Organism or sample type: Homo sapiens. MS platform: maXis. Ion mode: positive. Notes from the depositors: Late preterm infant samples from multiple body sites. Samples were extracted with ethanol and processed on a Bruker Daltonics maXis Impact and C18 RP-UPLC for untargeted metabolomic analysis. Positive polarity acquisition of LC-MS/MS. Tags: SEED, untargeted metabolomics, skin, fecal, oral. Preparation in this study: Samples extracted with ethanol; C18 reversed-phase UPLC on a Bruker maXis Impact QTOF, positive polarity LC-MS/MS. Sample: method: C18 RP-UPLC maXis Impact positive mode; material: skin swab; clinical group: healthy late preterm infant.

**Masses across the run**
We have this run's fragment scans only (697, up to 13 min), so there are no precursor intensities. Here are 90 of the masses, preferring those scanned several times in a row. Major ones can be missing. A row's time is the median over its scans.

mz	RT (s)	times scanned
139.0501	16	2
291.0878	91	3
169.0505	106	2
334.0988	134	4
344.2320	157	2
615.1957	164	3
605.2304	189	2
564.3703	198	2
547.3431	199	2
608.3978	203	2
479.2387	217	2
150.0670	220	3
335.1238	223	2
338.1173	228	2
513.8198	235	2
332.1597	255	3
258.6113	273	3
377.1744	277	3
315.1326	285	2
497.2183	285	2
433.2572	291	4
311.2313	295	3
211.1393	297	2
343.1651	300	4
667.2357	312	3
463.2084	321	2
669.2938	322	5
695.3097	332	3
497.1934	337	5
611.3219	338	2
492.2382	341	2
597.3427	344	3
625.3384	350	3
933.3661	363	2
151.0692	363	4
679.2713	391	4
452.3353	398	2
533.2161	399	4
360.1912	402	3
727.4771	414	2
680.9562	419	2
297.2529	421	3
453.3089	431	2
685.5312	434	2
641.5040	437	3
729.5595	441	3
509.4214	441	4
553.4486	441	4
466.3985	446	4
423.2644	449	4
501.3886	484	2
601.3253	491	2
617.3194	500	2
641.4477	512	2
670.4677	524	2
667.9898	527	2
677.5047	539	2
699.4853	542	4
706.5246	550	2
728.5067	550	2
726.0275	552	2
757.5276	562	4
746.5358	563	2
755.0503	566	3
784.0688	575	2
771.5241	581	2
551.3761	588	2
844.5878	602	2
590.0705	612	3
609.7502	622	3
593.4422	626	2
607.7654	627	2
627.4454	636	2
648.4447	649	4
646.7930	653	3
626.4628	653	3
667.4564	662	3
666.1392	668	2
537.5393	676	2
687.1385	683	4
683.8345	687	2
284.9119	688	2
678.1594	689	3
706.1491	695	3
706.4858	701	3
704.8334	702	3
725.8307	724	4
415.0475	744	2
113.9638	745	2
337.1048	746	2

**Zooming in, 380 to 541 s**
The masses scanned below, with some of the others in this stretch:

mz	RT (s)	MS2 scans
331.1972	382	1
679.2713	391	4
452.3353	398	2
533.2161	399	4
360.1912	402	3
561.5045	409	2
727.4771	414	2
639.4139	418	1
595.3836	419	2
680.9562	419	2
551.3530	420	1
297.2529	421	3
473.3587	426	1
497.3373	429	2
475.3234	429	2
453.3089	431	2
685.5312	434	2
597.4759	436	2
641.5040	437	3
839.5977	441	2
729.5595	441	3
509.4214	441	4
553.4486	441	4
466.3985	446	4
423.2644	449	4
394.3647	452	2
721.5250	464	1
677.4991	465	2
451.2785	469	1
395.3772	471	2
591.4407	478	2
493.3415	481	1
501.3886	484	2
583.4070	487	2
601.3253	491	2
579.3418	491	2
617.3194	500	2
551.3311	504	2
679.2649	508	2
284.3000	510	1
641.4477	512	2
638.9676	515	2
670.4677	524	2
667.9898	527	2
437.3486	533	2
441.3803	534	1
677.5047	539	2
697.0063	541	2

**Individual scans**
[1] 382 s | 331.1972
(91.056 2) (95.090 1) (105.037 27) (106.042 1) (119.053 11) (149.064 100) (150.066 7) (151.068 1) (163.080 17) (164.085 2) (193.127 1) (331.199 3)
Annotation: Tentative composition C14H27N4O5+. The call may need more than this one scan. Much of the strong signal is not assigned to this ion.

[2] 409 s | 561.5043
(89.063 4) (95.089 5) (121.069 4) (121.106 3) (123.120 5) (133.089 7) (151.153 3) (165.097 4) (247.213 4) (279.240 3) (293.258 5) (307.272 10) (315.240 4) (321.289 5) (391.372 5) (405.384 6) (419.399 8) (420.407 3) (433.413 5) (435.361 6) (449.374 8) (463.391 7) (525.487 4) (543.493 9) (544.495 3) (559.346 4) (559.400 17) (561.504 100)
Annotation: Losses from the precursor: H2O to 543.493, 2 H2O to 525.487.

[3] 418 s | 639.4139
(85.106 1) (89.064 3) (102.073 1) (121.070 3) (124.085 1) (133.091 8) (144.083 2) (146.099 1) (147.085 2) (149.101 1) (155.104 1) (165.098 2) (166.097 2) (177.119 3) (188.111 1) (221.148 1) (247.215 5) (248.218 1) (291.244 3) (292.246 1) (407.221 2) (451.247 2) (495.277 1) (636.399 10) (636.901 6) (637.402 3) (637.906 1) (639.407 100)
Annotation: Tentative composition C33H60NaO10+. This scan alone may not settle the call.

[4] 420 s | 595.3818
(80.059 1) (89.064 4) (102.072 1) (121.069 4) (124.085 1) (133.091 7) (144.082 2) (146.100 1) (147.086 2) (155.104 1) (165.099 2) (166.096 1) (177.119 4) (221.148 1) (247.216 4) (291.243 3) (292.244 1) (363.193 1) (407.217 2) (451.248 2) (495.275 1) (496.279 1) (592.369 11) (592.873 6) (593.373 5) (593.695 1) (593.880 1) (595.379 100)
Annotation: Tentative composition C31H56NaO9+. This scan alone may not settle the call.

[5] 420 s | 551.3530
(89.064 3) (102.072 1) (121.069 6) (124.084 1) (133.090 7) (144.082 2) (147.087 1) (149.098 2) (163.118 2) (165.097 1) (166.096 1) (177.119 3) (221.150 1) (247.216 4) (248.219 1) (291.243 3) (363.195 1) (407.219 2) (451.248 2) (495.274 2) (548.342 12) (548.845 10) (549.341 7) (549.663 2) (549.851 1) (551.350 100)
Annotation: Tentative composition C29H52NaO8+. Another ion of the same compound would help confirm this.

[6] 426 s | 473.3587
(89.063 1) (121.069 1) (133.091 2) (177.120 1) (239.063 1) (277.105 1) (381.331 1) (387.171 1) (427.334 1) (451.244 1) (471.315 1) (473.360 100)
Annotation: Tentative composition C30H49O4+. This scan alone may not settle the call.

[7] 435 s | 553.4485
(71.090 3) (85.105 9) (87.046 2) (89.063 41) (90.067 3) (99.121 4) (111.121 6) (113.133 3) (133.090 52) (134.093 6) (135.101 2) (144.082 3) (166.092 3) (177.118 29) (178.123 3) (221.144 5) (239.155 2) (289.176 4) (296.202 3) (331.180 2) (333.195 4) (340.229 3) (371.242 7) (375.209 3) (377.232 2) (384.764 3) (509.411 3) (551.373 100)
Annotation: Tentative composition C28H61N2O8+. Another ion of the same compound would help confirm this. Much of the strong signal is not assigned to this ion.

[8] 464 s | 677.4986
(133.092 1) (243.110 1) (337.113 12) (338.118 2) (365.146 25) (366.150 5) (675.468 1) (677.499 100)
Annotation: Tentative composition C40H69O8+. Another ion of the same compound would help confirm this.

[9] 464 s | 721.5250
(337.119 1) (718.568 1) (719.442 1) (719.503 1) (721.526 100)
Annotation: Tentative composition C40H74NaO9+. Another ion of the same compound would help confirm this.

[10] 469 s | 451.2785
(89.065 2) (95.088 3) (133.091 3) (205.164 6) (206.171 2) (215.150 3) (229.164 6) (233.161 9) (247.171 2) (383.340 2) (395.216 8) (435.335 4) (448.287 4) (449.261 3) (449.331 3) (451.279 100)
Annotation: Tentative composition C27H40NaO4+. Another ion of the same compound would help confirm this.

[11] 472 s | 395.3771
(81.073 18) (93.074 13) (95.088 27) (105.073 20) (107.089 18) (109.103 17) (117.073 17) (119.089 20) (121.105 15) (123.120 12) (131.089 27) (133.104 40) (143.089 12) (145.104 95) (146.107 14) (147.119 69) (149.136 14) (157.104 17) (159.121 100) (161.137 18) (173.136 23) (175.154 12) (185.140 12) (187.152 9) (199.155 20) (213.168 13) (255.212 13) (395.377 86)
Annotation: Unassigned.

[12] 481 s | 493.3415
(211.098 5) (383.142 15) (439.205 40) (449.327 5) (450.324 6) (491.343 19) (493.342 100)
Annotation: Tentative composition C29H46N2NaO3+. Another ion of the same compound would help confirm this.

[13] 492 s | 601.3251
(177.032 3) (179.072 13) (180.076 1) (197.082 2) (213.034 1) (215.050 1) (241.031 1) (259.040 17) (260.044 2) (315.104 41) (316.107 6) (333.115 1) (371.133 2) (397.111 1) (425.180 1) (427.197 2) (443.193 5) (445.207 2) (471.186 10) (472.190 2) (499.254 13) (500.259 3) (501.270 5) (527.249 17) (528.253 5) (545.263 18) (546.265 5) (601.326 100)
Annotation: Ranked ion formulas (unconfirmed): C30H49O12+ 0.13. Losses from the precursor: C4H8 to 545.263.

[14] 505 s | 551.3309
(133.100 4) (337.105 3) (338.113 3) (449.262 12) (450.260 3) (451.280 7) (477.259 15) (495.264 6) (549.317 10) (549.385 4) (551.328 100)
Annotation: C33H44FN2O4+; most likely C33H43FN2O4 as [M+H]+. No structure assigned. This scan alone may not settle the call.
Chance of each structure for C33H43FN2O4 [M+H]+: Cc1nc2c(cc(C3CCC(C)(C)CC3)n2C)c(-c2cc(F)c3c(c2C)CCCO3)c1C(OC(C)(C)C)C(=O)O 0.27; none of these 0.73
Assigned peaks: 133.100 = C10H13+; 477.259 = C29H34FN2O3+ loss of C4H10O; 495.264 = C29H36FN2O4+ loss of C4H8; 551.328 = C33H44FN2O4+ precursor

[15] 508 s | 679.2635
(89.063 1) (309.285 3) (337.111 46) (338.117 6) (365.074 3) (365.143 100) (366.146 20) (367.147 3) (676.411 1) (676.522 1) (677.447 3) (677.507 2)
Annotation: Ranked ion formulas (unconfirmed): C33H43O15+ 0.26.

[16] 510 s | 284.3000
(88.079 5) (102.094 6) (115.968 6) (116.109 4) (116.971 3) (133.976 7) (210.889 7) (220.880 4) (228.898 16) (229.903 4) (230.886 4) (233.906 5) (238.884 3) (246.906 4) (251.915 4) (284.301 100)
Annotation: Reads as inorganic or metal-containing ion. This scan alone may not settle the call.

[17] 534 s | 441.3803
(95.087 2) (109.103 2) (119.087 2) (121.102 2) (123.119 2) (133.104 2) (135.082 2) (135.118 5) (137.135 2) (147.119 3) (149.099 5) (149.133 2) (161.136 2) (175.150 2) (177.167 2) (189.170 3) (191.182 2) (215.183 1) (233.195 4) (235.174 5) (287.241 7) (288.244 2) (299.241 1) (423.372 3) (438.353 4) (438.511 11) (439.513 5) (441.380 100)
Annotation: Losses from the precursor: H2O to 423.372. Low-mass fragments fit 123.119 C9H15+, 109.103 C8H13+, 95.087 C7H11+.

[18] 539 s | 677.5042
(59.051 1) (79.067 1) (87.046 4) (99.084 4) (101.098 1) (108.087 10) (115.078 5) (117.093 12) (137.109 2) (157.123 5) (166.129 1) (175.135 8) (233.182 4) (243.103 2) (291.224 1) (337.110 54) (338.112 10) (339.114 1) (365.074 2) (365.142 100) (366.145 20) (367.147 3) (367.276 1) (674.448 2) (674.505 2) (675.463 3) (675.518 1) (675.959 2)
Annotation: Tentative composition C37H70N2NaO7+. This scan alone may not settle the call.

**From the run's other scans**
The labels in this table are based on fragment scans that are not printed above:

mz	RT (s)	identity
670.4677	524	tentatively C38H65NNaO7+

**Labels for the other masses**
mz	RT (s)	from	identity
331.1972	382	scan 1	tentatively C14H27N4O5+ (the spectrum may be mixed)
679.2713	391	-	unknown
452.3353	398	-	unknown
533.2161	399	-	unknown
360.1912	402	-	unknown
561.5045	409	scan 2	unknown
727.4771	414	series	probably an ethoxylated polymer, one of a series 44.026 Da apart in neutral mass
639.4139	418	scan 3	tentatively C33H60NaO10+
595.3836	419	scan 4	tentatively C31H56NaO9+
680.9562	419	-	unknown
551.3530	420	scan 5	tentatively C29H52NaO8+
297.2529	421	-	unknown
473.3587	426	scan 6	tentatively C30H49O4+
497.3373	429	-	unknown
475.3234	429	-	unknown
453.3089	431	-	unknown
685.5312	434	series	probably an ethoxylated polymer, one of a series 44.026 Da apart in neutral mass
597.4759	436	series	probably an ethoxylated polymer, one of a series 44.026 Da apart in neutral mass
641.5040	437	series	probably an ethoxylated polymer, one of a series 44.026 Da apart in neutral mass
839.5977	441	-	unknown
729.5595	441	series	probably an ethoxylated polymer, one of a series 44.026 Da apart in neutral mass
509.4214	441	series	probably an ethoxylated polymer, one of a series 44.026 Da apart in neutral mass
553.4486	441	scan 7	tentatively C28H61N2O8+ (the spectrum may be mixed)
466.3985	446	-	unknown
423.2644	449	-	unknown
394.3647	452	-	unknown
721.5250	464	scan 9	tentatively C40H74NaO9+
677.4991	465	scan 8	tentatively C40H69O8+
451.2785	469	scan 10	tentatively C27H40NaO4+
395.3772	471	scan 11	unknown
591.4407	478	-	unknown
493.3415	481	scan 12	tentatively C29H46N2NaO3+
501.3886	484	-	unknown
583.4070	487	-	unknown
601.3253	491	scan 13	unknown
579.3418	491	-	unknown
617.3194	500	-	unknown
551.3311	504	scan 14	probably C33H43FN2O4 [M+H]+
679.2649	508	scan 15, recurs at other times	unknown (perhaps background, or a peak's tail)
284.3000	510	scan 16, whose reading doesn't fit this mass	unknown
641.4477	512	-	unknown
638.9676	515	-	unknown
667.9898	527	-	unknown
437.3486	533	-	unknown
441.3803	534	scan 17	unknown
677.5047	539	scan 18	tentatively C37H70N2NaO7+
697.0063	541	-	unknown